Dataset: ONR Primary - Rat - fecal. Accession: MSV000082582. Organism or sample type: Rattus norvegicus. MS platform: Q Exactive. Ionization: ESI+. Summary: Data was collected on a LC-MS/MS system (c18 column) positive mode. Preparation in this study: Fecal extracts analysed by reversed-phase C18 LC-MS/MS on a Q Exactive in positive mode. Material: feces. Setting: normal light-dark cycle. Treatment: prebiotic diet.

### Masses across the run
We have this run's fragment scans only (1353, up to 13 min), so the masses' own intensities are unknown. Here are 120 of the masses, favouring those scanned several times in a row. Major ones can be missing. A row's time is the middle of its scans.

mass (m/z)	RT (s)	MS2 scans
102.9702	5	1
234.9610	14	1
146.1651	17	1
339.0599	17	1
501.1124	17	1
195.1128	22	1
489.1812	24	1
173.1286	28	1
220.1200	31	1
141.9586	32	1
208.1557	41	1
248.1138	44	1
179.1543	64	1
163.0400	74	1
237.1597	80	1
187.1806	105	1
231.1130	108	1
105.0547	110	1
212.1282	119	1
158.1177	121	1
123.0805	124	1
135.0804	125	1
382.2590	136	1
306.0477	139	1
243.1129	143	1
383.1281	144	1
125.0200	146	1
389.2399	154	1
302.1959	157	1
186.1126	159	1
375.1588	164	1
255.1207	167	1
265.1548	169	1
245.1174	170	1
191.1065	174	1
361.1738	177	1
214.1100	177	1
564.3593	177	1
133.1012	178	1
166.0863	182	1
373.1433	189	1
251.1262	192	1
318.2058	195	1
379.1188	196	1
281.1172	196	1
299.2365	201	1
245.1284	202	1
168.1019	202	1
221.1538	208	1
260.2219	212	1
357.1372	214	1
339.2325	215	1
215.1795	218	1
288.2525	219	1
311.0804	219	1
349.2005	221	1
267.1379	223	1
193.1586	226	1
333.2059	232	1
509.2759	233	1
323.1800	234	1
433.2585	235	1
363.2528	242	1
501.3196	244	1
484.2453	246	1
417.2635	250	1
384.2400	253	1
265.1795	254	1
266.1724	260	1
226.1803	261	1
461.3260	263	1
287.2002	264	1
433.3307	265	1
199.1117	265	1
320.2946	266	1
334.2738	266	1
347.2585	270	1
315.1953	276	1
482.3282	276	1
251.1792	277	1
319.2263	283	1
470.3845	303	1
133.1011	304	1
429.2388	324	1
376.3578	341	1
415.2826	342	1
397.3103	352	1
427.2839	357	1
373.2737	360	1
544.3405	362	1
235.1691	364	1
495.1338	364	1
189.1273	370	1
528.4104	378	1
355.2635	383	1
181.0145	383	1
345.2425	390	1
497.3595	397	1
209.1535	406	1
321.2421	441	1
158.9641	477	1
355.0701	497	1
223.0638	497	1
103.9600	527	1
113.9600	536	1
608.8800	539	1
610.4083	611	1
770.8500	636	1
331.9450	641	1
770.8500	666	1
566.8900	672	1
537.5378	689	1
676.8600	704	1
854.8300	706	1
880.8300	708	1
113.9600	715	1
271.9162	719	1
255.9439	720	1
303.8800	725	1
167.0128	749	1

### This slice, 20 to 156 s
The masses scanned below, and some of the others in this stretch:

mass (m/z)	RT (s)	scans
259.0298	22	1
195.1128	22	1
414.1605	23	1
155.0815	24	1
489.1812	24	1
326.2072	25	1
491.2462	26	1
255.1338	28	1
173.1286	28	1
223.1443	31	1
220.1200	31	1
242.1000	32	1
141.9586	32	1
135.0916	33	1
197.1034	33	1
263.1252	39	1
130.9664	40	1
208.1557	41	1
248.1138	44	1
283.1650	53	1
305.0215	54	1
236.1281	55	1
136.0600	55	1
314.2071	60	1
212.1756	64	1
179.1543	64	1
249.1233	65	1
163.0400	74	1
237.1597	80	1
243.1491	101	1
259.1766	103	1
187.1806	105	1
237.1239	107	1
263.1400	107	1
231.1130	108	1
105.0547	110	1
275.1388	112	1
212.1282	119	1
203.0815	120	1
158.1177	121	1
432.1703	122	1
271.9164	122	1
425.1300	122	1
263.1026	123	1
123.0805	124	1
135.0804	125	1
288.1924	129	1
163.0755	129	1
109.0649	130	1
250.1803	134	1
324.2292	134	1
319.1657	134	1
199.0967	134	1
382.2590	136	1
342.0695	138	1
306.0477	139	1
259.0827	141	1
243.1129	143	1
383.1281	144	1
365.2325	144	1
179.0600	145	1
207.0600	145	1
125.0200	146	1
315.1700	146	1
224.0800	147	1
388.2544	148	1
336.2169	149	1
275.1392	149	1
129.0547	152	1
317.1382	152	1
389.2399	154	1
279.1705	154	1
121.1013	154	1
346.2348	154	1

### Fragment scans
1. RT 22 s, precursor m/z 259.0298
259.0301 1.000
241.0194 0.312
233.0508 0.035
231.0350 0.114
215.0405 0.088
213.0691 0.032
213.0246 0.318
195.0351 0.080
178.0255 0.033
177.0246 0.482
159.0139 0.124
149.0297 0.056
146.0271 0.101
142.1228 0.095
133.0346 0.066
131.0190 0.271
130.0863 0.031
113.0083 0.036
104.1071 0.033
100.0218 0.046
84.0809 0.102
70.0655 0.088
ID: Formula C10H11ClN2O2S ([M+H]+), rings plus double bonds: 6. No structure assigned.

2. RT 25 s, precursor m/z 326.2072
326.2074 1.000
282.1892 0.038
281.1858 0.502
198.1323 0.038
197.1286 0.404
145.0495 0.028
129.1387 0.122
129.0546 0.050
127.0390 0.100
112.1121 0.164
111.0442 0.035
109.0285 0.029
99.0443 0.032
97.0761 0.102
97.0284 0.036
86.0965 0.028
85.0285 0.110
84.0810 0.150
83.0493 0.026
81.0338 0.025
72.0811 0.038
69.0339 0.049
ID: Losses from the precursor: CH3NO to 281.1858. Best ion formula, uncertain: C16H28N3O4+. Estimated probability 0.53.

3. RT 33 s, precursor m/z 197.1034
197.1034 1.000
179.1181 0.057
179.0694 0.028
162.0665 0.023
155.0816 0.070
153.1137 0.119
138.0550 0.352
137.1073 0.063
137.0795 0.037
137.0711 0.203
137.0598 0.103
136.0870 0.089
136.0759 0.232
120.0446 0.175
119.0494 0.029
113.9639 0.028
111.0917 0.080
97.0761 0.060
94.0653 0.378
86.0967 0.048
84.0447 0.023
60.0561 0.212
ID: Best ion formula, uncertain: C8H13N4O2+. Estimated probability 0.75.

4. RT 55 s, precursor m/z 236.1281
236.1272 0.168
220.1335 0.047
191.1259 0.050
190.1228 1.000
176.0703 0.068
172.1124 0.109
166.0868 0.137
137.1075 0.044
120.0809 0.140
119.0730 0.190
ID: Ion C13H18NO3+, likely [M+H]+ of C13H17NO3; structure open. Estimated probability 0.96.
Ranked candidates for C13H17NO3 [M+H]+: 0.19 CC(=O)C(C)NC(Cc1ccccc1)C(=O)O (in silico) | 0.81 other

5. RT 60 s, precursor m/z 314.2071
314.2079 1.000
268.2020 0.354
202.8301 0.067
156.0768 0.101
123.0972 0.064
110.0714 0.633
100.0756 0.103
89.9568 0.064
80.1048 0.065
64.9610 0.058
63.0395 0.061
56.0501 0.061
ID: Composition C15H28N3O4+; not identified further. Estimated probability 0.98.
Ranked candidates for C15H27N3O4 [M+H]+: 0.15 CCCCCC(O)C(CCO)n1cnc(CC(N)C(=O)O)c1 (in silico) | 0.85 other

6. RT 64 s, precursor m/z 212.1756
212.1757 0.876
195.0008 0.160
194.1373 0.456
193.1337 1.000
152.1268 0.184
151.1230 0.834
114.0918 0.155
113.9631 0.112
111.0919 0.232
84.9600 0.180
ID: Best ion formula, uncertain: C11H22N3O+. Another ion of the same compound would help confirm this.

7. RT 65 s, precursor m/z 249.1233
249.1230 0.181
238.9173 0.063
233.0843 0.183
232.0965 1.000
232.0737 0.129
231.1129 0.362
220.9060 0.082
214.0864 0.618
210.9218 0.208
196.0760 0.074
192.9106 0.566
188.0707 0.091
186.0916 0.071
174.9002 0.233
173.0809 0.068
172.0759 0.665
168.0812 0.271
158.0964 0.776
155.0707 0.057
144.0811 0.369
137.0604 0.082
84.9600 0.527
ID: Ion C13H17N2O3+, likely [M+H]+ of C13H16N2O3; structure open. Estimated probability 0.76.
Ranked candidates for C13H16N2O3 [M+H]+: 0.19 2-amino-3-[2-(2-hydroxyethyl)-1H-indol-3-yl]propanoic acid, NC(Cc1c(CCO)[nH]c2ccccc12)C(=O)O | 0.03 NC(CC12OCCC1Nc1ccccc12)C(=O)O | 0.03 NC(CC12CCOC1Nc1ccccc12)C(=O)O | 0.75 other

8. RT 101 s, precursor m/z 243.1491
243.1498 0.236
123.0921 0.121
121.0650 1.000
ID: Ion C15H19N2O+, likely [M+H]+ of C15H18N2O; structure open. Estimated probability 0.72.

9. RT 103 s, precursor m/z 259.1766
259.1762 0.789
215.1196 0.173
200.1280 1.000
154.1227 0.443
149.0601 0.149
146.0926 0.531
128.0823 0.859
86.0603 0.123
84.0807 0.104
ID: Ion C11H23N4O3+, likely [M+H]+ of C11H22N4O3; structure open. Estimated probability 0.97. Likely class: Carboxylic acids and derivatives.

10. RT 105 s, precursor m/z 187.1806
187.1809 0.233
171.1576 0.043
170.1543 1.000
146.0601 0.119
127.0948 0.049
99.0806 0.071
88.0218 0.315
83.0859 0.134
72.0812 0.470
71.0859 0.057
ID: Ion C10H23N2O+, likely [M+H]+ of C10H22N2O; structure open. Estimated probability 0.98. Likely class: Carboximidic acids and derivatives.
Ranked candidates for C10H22N2O [M+H]+: 0.08 N-(4-aminobutyl)-2,3-dimethylbutanamide, CC(C)C(C)C(=O)NCCCCN | 0.06 N-(4-aminobutyl)-3-methylpentanamide, CCC(C)CC(=O)NCCCCN (in silico) | 0.03 putrescine-C6:0, CCCCCC(=O)NCCCCN (in silico) | 0.83 other

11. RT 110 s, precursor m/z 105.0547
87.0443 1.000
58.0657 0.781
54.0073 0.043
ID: Ion C4H9O3+, likely [M+H]+ of C4H8O3; structure open. Estimated probability 0.94.
Ranked candidates for C4H8O3 [M+H]+: 0.34 4-Hydroxybutyric acid, O=C(O)CCCO | 0.06 1-methoxyprop-2-ene-1,1-diol, C=CC(O)(O)OC | 0.04 but-3-ene-1,1,2-triol, C=CC(O)C(O)O | 0.56 other

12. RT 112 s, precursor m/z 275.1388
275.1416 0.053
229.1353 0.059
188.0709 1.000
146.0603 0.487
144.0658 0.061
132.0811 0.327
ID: Tentatively 3-(1H-indol-3-yl)-2-(2-methylpropanamido)propanoic acid, CC(C)C(=O)NC(Cc1c[nH]c2ccccc12)C(=O)O or a related isomer (C15H18N2O3, [M+H]+). Estimated probability 0.52. Likely class: Indoles and derivatives.

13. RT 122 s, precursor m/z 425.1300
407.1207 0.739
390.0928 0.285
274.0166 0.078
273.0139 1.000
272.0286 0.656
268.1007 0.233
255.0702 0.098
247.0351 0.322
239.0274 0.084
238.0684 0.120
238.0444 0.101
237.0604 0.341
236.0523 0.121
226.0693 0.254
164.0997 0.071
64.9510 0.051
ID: Ion C16H16F3N8O3+; neutral C16H15F3N8O3, RDBE 12; structure open.

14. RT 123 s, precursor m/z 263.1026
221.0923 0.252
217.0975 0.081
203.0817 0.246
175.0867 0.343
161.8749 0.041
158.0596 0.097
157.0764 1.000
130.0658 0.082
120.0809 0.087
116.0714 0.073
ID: Ion C13H15N2O4+, likely [M+H]+ of C13H14N2O4; structure open. Estimated probability 0.99. Likely class: Indoles and derivatives.
Ranked candidates for C13H14N2O4 [M+H]+: 0.40 CC(=O)N1C(C(=O)O)CC2(O)c3ccccc3NC12 | 0.16 2-acetamido-3-(2-oxo-1,3-dihydroindol-3-yl)propanoic acid, CC(=O)NC(CC1C(=O)Nc2ccccc21)C(=O)O | 0.44 other

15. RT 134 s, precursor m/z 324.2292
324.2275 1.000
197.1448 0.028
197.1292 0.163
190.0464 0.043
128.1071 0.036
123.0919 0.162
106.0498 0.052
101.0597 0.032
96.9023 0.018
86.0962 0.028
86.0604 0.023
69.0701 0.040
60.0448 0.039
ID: Small ions: 128.1071 C7H14NO+, 123.0919 C7H11N2+, 106.0498 C3H8NO3+, 69.0701 C5H9+, 60.0448 C2H6NO+. Formula candidates: C17H30N3O3+ 0.19. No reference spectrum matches.

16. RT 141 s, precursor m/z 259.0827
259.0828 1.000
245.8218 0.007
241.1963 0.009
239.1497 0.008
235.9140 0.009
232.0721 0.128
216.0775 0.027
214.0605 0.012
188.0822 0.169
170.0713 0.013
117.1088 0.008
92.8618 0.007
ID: Ion C12H11N4O3+, likely [M+H]+ of C12H10N4O3; structure open. Estimated probability 0.97. Likely class: Pteridines and derivatives.
Ranked candidates for C12H10N4O3 [M+H]+: 0.10 8-methoxy-7-methyl-1H-benzo[g]pteridine-2,4-dione, COc1cc2nc3[nH]c(=O)[nH]c(=O)c3nc2cc1C | 0.07 11-hydroxylumichrome, Cc1cc2nc3[nH]c(=O)[nH]c(=O)c3nc2cc1CO | 0.83 other

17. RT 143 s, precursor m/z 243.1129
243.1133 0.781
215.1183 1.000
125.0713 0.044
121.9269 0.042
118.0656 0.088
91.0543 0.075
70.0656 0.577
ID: Ion C14H15N2O2+, likely [M+H]+ of C14H14N2O2; structure open. Estimated probability 0.85. Likely class: Carboxylic acids and derivatives.
Ranked candidates: 0.41 O=C1NC(=Cc2ccccc2)C(=O)N2CCCC12 as [M+H]+ | 0.10 cyclo(-L-Phe-D-6-Hyp), O=C1C(Cc2ccccc2)N=C(O)C2(O)CCCN12 as [M+H-H2O]+ | 0.06 O=C1NC(C(O)c2ccccc2)C(=O)N2CCCC12 as [M+H-H2O]+ | 0.04 Penicillatide B, O=C1NC(O)(Cc2ccccc2)C(=O)N2CCCC12 as [M+H-H2O]+ | 0.39 other

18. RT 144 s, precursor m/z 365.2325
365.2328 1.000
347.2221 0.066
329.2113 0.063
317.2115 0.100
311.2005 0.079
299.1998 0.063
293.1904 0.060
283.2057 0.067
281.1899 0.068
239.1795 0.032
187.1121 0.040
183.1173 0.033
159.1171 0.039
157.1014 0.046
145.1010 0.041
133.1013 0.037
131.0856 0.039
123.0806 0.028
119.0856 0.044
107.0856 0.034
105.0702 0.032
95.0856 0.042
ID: Ion C21H33O5+, likely [M+H]+ of C21H32O5; structure open. Estimated probability 0.90.
Ranked candidates for C21H32O5 [M+H]+: 0.20 Tetrahydrocortisone, CC12CCC(O)CC1CCC1C2C(=O)CC2(C)C1CCC2(O)C(=O)CO | 0.14 18-Hydroxy-11-dehydrotetrahydrocorticosterone, CC12CCC(O)CC1CCC1C2C(=O)CC2(CO)C(C(=O)CO)CCC12 | 0.66 other

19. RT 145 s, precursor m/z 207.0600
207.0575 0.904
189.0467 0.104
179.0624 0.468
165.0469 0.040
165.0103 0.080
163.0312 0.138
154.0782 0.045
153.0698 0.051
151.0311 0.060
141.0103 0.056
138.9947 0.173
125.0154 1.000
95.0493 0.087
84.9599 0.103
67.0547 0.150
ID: Composition C12H12ClO+; not identified further. Estimated probability 0.92.

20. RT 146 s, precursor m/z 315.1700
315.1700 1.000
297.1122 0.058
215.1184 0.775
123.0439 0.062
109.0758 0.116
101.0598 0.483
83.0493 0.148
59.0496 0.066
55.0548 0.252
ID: Best ion formula, uncertain: C18H23N2O3+. Estimated probability 0.70.

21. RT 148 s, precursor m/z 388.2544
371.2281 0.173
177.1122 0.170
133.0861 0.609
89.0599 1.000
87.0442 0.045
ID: [M+NH4]+ of C16H34O9: Octaethylene glycol, OCCOCCOCCOCCOCCOCCOCCOCCO. Estimated probability 0.90. Likely class: Organooxygen compounds.
Ranked candidates for C16H34O9 [M+NH4]+: 0.90 Octaethylene glycol, OCCOCCOCCOCCOCCOCCOCCOCCO | 0.10 other

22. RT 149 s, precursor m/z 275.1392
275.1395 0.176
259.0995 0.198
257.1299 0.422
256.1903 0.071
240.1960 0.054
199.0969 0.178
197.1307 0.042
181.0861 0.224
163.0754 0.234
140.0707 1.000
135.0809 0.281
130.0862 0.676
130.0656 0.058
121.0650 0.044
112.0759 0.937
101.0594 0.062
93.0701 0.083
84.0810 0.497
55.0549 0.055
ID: Ion C15H19N2O3+, likely [M+H]+ of C15H18N2O3; structure open. Estimated probability 0.93.
Ranked candidates for C15H18N2O3 [M+H]+: 0.10 O=C(O)CCCCNCC(=O)c1c[nH]c2ccccc12 (in silico) | 0.90 other

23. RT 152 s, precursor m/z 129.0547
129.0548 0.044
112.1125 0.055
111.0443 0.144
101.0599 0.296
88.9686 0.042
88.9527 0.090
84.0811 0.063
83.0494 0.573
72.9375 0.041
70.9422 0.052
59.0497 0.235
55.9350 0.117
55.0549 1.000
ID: Ion C6H9O3+, likely [M+H]+ of C6H8O3; structure open. Estimated probability 0.80. Likely class: Lactones.
Ranked candidates for C6H8O3 [M+H]+: 0.14 Oxepane-2,7-dione, O=C1CCCCC(=O)O1 | 0.86 other

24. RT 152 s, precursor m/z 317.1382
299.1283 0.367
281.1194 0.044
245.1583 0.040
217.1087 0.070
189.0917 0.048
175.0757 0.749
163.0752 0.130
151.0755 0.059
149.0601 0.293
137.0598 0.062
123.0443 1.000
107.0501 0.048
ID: Composition C18H21O5+; not identified further. Estimated probability 1.00.

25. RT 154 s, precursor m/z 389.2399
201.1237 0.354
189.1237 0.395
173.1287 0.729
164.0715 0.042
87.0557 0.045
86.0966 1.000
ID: Ion C17H33N4O6+, likely [M+H]+ of C17H32N4O6; structure open. Estimated probability 0.98. Likely class: Polypeptides.
Ranked candidates for C17H32N4O6 [M+H]+: 0.12 CC(C)CC(NC(=O)C(N)CO)C(=O)NC(CC(C)C)C(=O)NCC(=O)O (in silico) | 0.03 CCC(C)C(NC(=O)C(N)CO)C(=O)NC(CC(C)C)C(=O)NCC(=O)O (in silico) | 0.85 other

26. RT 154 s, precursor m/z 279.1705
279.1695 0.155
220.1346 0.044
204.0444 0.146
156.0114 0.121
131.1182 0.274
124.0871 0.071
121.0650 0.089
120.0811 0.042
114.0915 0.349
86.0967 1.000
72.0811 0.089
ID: Ion C15H23N2O3+, likely [M+H]+ of C15H22N2O3; structure open. Estimated probability 0.95. Likely class: Carboxylic acids and derivatives.
Ranked candidates for C15H22N2O3 [M+H]+: 0.16 H-Ile-Phe, CCC(C)C(N)C(=O)NC(Cc1ccccc1)C(=O)O | 0.12 H-Leu-Phe-OH, CC(C)CC(N)C(=O)NC(Cc1ccccc1)C(=O)O | 0.72 other

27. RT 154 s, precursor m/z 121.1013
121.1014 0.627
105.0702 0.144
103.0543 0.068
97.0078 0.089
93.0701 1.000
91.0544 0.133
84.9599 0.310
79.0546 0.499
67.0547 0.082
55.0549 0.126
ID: Composition C9H13+; not identified further. Estimated probability 1.00.

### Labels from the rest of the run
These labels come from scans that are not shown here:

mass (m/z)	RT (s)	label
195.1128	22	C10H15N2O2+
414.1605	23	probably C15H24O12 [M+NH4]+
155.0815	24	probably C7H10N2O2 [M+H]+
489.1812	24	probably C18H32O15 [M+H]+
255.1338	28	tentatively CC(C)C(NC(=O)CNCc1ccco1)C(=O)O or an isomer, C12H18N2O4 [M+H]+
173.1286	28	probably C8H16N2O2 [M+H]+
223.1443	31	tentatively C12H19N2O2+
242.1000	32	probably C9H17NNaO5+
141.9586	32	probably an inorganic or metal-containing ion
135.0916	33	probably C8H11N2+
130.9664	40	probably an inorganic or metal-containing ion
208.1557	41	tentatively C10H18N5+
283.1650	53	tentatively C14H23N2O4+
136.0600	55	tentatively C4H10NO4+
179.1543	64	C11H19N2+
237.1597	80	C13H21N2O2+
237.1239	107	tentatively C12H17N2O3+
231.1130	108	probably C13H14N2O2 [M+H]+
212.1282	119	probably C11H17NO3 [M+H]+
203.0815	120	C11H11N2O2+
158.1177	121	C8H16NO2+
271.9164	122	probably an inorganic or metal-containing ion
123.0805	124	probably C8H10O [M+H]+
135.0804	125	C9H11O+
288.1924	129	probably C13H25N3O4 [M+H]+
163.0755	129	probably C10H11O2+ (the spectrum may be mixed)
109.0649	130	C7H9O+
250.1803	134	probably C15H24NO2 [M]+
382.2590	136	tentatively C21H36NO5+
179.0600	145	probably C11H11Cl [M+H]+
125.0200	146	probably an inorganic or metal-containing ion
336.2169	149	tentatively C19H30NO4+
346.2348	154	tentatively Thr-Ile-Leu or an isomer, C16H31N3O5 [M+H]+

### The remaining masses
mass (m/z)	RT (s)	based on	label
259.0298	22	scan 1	probably C10H11ClN2O2S [M+H]+
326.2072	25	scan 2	tentatively C16H28N3O4+
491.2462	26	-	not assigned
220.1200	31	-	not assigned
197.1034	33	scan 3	tentatively C8H13N4O2+
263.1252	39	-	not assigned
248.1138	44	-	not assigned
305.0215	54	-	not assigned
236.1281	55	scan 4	probably C13H17NO3 [M+H]+
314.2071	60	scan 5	C15H28N3O4+
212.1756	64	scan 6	tentatively C11H22N3O+
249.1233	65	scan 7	probably C13H16N2O3 [M+H]+
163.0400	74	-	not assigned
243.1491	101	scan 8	probably C15H18N2O [M+H]+
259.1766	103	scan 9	probably C11H22N4O3 [M+H]+
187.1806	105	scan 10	probably C10H22N2O [M+H]+
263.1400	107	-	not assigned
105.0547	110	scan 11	probably C4H8O3 [M+H]+
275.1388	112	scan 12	tentatively 3-(1H-indol-3-yl)-2-(2-methylpropanamido)propanoic acid or an isomer, C15H18N2O3 [M+H]+
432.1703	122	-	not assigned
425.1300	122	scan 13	C16H16F3N8O3+
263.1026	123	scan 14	probably C13H14N2O4 [M+H]+
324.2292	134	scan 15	not assigned
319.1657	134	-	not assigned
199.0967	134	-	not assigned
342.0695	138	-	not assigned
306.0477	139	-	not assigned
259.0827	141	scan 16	probably C12H10N4O3 [M+H]+
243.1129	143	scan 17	probably C14H14N2O2 [M+H]+
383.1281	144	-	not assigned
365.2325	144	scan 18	probably C21H32O5 [M+H]+
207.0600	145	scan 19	C12H12ClO+
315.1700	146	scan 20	tentatively C18H23N2O3+
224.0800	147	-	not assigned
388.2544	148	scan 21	Octaethylene glycol, C16H34O9 [M+NH4]+, usually a lab contaminant
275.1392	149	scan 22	probably C15H18N2O3 [M+H]+
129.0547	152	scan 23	probably C6H8O3 [M+H]+
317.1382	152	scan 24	C18H21O5+
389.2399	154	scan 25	probably C17H32N4O6 [M+H]+
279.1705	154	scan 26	probably C15H22N2O3 [M+H]+
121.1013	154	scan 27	C9H13+